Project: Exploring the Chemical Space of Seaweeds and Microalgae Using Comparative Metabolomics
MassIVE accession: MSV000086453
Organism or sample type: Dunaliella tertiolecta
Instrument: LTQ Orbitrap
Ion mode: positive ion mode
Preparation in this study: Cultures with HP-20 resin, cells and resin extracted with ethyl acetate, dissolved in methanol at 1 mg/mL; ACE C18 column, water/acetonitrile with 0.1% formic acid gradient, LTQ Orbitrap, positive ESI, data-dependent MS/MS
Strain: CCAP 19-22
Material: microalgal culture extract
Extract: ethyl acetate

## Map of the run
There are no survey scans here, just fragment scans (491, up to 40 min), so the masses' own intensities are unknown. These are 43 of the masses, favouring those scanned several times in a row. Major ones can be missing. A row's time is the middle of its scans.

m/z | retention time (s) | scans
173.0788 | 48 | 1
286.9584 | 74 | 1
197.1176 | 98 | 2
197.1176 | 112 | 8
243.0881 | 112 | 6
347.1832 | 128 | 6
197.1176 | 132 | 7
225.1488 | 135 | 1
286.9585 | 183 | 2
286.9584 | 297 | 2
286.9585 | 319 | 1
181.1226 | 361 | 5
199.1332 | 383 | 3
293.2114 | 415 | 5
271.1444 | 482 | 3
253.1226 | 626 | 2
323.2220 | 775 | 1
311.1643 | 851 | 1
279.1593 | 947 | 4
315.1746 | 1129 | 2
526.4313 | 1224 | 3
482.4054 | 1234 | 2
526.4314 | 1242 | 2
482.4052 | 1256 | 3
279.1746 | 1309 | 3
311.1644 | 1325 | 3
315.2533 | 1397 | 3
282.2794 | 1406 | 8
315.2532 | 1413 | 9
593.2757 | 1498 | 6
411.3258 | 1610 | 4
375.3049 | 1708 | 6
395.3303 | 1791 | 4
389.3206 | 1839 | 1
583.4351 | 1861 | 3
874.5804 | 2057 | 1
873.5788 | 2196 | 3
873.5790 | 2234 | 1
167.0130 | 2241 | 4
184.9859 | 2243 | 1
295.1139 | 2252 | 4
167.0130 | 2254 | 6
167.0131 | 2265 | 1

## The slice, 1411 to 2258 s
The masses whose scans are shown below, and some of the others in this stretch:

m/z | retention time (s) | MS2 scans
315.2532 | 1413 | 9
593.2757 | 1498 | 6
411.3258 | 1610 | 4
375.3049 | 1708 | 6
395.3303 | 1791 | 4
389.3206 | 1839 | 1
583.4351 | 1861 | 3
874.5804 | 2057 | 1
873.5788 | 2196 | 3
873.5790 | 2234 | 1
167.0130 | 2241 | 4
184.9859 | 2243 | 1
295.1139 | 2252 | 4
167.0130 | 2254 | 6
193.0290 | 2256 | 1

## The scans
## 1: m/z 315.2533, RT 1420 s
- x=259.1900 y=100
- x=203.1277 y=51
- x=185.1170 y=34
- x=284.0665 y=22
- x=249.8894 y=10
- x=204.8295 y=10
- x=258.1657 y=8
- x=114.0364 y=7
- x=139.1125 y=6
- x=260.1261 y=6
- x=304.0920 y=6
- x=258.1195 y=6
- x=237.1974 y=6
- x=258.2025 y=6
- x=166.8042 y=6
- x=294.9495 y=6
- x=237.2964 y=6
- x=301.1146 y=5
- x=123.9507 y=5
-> [M+H]+ of C18H34O4; a weak lead is Dibutyl sebacate, CCCCOC(=O)CCCCCCCCC(=O)OCCCC or something close to it. Estimated probability 0.55. Likely class: Fatty Acyls. A better scan would help confirm this.
Peaks: 139.1125: C9H15O+; 185.1170: C10H17O3+; 203.1277: C10H19O4+; 259.1900: C14H27O4+ (C4H8 lost)
Candidates for C18H34O4 [M+H]+, with the chance of each: Dibutyl sebacate, CCCCOC(=O)CCCCCCCCC(=O)OCCCC: 0.35; 10-octoxy-10-oxodecanoic acid, CCCCCCCCOC(=O)CCCCCCCCC(=O)O: 0.03; something else: 0.62

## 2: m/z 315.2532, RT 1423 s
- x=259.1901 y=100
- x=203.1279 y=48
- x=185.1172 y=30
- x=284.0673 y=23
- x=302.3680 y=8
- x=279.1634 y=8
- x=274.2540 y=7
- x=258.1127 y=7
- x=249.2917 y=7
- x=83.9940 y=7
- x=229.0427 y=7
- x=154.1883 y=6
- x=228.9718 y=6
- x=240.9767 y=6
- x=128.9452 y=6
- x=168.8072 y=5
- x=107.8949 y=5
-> Tentatively Dibutyl sebacate, CCCCOC(=O)CCCCCCCCC(=O)OCCCC (C18H34O4, [M+H]+). Estimated probability 0.52. Likely class: Fatty Acyls. A better scan would help confirm this.
Peaks: 185.1172: C10H17O3+; 203.1279: C10H19O4+; 259.1901: C14H27O4+ (C4H8 lost)
Candidates for C18H34O4 [M+H]+, with the chance of each: Dibutyl sebacate, CCCCOC(=O)CCCCCCCCC(=O)OCCCC: 0.52; something else: 0.48

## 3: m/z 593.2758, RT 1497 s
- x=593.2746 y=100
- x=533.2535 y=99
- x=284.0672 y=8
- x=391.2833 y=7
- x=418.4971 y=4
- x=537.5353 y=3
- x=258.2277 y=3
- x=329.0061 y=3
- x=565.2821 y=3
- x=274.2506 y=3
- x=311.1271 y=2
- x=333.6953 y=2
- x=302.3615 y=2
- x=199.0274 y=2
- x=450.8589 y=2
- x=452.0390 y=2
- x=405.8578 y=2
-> Mass differences fit C2H4O2 to 533.2535. Ranked ion formulas (unconfirmed): C29H46NaO9S+, score 0.54. If right, neutral C29H46O9S, [M+Na]+. Assuming C29H46NaO9S+: peaks explained: 533.2535 C27H42NaO7S+, 391.2833 C24H39O4+.

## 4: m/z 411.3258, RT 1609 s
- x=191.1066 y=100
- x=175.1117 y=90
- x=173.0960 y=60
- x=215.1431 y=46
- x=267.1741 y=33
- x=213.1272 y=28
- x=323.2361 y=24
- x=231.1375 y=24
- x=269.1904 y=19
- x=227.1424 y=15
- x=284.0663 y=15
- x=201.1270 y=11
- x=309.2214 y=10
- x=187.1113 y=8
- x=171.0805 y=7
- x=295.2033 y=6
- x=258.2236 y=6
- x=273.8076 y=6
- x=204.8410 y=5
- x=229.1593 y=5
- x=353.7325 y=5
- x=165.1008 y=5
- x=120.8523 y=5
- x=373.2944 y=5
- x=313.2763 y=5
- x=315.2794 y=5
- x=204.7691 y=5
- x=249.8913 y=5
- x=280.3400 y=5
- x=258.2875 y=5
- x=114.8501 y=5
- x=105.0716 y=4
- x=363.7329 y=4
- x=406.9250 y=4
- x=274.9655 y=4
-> Ion C28H43O2+, likely [M+H]+ of C28H42O2; structure open. Estimated probability 0.76.
Peaks: 171.0805: C12H11O+; 173.0960: C12H13O+; 175.1117: C12H15O+; 187.1113: C13H15O+; 191.1066: C12H15O2+; 201.1270: C14H17O+; 213.1272: C15H17O+; 215.1431: C15H19O+; 227.1424: C16H19O+; 229.1593: C16H21O+; 231.1375: C15H19O2+; 267.1741: C19H23O+; 269.1904: C19H25O+; 309.2214: C22H29O+; 323.2361: C23H31O+ (C5H12O lost)
Candidates, with the chance of each: CC(C)C(C)C=CC(C)C1CCC2C3=C(CCC21C)C1(C)CCC(O)CC1=CC3=O as [M+H]+: 0.38; Ergosterol peroxide, CC(C)C(C)C=CC(C)C1CCC2C1(C)CCC1C23C=CC2(CC(O)CCC12C)OO3 as [M+H-H2O]+: 0.04; something else: 0.58

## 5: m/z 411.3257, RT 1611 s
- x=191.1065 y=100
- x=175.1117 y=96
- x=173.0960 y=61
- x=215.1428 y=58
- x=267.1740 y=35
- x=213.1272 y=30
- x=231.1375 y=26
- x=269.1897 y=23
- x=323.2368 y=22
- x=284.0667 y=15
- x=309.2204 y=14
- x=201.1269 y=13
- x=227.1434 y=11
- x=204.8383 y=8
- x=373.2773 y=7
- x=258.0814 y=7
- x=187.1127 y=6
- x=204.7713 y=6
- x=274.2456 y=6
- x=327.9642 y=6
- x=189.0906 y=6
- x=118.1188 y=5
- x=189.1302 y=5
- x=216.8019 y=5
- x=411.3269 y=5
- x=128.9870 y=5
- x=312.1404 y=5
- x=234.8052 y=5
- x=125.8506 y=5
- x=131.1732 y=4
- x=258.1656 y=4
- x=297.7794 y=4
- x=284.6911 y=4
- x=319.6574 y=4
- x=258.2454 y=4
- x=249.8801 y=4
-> Ion C28H43O2+, likely [M+H]+ of C28H42O2; structure open. Estimated probability 0.75.
Peaks: 173.0960: C12H13O+; 175.1117: C12H15O+; 187.1127: C13H15O+; 189.0906: C12H13O2+; 191.1065: C12H15O2+; 201.1269: C14H17O+; 213.1272: C15H17O+; 215.1428: C15H19O+; 227.1434: C16H19O+; 231.1375: C15H19O2+; 267.1740: C19H23O+; 269.1897: C19H25O+; 309.2204: C22H29O+; 323.2368: C23H31O+ (C5H12O lost); 411.3269: C28H43O2+ (precursor)
Candidates, with the chance of each: CC(C)C(C)C=CC(C)C1CCC2C3=C(CCC21C)C1(C)CCC(O)CC1=CC3=O as [M+H]+: 0.38; Ergosterol peroxide, CC(C)C(C)C=CC(C)C1CCC2C1(C)CCC1C23C=CC2(CC(O)CCC12C)OO3 as [M+H-H2O]+: 0.04; something else: 0.58

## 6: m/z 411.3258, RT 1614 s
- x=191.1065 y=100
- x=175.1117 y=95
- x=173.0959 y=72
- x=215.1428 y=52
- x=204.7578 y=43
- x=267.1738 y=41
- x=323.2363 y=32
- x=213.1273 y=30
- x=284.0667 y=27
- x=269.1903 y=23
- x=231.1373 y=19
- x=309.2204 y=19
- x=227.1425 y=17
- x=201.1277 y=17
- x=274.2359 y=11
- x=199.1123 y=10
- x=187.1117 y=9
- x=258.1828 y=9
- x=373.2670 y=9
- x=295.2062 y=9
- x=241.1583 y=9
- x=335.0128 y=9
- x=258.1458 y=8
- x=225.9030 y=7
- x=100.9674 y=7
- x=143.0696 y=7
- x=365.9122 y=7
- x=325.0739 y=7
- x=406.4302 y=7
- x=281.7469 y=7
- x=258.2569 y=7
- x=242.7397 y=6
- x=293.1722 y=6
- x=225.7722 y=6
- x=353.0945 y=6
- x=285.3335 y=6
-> Ion C28H43O2+, likely [M+H]+ of C28H42O2; structure open. Estimated probability 0.74.
Peaks: 173.0959: C12H13O+; 175.1117: C12H15O+; 187.1117: C13H15O+; 191.1065: C12H15O2+; 199.1123: C14H15O+; 201.1277: C14H17O+; 213.1273: C15H17O+; 215.1428: C15H19O+; 227.1425: C16H19O+; 231.1373: C15H19O2+; 241.1583: C17H21O+; 267.1738: C19H23O+; 269.1903: C19H25O+; 295.2062: C21H27O+; 309.2204: C22H29O+; 323.2363: C23H31O+ (C5H12O lost)
Candidates, with the chance of each: CC(C)C(C)C=CC(C)C1CCC2C3=C(CCC21C)C1(C)CCC(O)CC1=CC3=O as [M+H]+: 0.38; Ergosterol peroxide, CC(C)C(C)C=CC(C)C1CCC2C1(C)CCC1C23C=CC2(CC(O)CCC12C)OO3 as [M+H-H2O]+: 0.04; something else: 0.58

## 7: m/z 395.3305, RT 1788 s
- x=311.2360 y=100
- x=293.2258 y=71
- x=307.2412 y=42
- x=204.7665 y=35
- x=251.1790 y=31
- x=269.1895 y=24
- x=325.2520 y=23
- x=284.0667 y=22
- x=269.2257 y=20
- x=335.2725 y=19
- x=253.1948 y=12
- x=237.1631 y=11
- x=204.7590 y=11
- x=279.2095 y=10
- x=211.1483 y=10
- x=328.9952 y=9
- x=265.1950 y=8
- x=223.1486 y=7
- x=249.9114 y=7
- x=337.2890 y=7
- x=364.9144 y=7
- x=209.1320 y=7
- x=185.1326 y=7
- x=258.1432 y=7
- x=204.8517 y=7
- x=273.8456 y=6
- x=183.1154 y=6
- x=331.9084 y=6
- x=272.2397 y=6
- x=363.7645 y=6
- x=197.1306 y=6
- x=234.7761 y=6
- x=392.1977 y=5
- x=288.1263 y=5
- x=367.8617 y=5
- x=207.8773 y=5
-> Ranked ion formulas (unconfirmed): C28H43O+, score 0.72. Assuming C28H43O+: assigned ions: 337.2890 C25H37+, 335.2725 C25H35+, 325.2520 C23H33O+, 311.2360 C22H31O+, 307.2412 C23H31+, 293.2258 C22H29+, 269.2257 C20H29+, 269.1895 C19H25O+, 265.1950 C20H25+, 253.1948 C19H25+, 251.1790 C19H23+, 237.1631 C18H21+, 223.1486 C17H19+, 211.1483 C16H19+, 209.1320 C16H17+, 185.1326 C14H17+.

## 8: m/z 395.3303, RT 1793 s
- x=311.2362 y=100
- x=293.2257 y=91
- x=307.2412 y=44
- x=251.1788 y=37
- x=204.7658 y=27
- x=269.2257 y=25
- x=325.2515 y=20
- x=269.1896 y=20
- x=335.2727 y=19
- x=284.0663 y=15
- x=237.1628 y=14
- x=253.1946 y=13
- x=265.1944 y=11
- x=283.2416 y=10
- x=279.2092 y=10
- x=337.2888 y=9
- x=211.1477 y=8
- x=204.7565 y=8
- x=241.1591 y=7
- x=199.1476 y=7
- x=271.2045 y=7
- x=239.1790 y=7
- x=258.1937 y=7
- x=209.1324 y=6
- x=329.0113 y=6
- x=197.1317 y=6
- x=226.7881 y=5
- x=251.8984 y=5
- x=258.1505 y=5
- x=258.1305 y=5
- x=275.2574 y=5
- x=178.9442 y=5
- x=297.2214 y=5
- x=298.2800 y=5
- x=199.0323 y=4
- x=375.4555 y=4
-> Ranked ion formulas (unconfirmed): C28H43O+, score 0.55. Assuming C28H43O+: assigned product ions: 337.2888 C25H37+, 335.2727 C25H35+, 311.2362 C22H31O+, 307.2412 C23H31+, 297.2214 C21H29O+, 293.2257 C22H29+, 283.2416 C21H31+, 269.2257 C20H29+, 269.1896 C19H25O+, 265.1944 C20H25+, 253.1946 C19H25+, 251.1788 C19H23+, 241.1591 C17H21O+, 239.1790 C18H23+, 237.1628 C18H21+, 211.1477 C16H19+, 209.1324 C16H17+, 199.1476 C15H19+, 197.1317 C15H17+.

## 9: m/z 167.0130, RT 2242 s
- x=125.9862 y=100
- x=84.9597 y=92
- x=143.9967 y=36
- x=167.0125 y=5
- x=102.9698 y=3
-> Reads as inorganic or metal-containing ion. Estimated probability 0.80.

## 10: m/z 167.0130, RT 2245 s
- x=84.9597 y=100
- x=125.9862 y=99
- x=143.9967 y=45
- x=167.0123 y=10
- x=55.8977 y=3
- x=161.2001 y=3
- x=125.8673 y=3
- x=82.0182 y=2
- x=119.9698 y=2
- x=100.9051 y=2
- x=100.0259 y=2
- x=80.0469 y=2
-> Reads as inorganic or metal-containing ion. Estimated probability 0.80.

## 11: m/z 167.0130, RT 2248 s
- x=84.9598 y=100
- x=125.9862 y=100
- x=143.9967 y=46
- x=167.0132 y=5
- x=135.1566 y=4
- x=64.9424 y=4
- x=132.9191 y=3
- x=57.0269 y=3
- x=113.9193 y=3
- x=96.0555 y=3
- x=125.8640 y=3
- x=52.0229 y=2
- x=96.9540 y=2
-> Reads as inorganic or metal-containing ion. Estimated probability 0.80.

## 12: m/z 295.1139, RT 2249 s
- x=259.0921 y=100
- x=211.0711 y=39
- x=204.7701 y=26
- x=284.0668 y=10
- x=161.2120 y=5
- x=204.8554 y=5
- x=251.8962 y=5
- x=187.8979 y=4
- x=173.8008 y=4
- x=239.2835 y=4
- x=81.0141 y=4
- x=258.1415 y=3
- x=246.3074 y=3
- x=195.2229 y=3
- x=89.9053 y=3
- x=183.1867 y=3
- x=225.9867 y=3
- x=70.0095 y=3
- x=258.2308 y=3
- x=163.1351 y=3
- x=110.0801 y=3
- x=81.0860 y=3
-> Tentative composition C10H19N2O8+. A better scan would help confirm this. Estimated probability 0.70.
Peaks: 211.0711: C9H11N2O4+; 259.0921: C10H15N2O6+ (2 H2O lost)

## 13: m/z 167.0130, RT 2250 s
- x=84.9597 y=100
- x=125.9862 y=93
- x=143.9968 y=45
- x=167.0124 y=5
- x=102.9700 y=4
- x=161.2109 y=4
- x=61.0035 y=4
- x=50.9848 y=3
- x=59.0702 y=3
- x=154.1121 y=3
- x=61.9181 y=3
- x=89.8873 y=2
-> Reads as inorganic or metal-containing ion. Estimated probability 0.80.

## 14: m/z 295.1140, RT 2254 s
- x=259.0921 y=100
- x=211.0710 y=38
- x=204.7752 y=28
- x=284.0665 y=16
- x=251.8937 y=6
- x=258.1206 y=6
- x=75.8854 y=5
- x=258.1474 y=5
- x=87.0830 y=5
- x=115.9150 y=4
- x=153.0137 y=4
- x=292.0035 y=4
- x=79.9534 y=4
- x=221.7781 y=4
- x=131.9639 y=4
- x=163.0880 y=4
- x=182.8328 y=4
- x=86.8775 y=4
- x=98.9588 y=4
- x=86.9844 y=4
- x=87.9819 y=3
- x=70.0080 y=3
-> Tentative composition C10H19N2O8+. A better scan would help confirm this. Estimated probability 0.70.
Peaks: 211.0710: C9H11N2O4+; 259.0921: C10H15N2O6+ (2 H2O lost)

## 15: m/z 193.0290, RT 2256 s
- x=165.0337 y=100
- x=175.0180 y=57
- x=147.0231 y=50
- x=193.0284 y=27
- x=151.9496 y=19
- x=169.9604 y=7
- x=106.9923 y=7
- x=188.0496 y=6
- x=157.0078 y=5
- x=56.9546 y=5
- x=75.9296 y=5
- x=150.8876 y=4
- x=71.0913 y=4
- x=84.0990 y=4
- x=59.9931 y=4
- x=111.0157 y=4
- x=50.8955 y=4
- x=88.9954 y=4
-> Mass differences fit H2O to 175.0180, CO to 165.0337, CH2O2 to 147.0231.

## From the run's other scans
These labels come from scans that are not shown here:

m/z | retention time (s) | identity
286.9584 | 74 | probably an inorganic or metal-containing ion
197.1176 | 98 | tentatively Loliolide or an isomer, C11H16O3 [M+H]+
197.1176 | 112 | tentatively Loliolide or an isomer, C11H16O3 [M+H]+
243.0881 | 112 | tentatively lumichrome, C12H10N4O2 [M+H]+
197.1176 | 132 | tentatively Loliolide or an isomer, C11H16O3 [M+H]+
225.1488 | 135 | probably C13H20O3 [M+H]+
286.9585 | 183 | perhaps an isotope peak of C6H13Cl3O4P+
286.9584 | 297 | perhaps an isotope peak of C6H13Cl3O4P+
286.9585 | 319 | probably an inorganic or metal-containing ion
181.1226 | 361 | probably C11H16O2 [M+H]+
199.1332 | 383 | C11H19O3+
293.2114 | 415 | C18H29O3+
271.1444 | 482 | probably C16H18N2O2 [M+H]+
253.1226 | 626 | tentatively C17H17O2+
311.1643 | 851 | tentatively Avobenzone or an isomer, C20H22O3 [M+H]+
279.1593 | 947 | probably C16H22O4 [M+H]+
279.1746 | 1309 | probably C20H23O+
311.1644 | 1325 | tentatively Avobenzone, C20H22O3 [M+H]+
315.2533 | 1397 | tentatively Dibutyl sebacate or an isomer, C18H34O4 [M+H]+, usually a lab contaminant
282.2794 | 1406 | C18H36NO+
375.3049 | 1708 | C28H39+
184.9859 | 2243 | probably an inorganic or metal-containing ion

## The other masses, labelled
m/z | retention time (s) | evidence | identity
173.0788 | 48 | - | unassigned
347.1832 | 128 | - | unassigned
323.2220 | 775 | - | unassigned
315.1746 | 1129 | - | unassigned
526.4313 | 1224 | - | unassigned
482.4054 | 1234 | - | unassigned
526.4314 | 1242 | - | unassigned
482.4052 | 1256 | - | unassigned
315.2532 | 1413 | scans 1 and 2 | tentatively Dibutyl sebacate or an isomer, C18H34O4 [M+H]+, usually a lab contaminant
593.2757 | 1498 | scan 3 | unassigned
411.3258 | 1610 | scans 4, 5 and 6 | probably C28H42O2 [M+H]+
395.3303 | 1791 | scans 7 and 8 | unassigned
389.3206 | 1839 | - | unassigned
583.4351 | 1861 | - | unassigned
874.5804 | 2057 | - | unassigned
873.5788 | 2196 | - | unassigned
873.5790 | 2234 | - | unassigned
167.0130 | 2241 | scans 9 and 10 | probably an inorganic or metal-containing ion
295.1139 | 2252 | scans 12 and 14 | tentatively C10H19N2O8+
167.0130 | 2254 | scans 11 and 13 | probably an inorganic or metal-containing ion
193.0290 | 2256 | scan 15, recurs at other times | unassigned (perhaps background, or a peak's tail)
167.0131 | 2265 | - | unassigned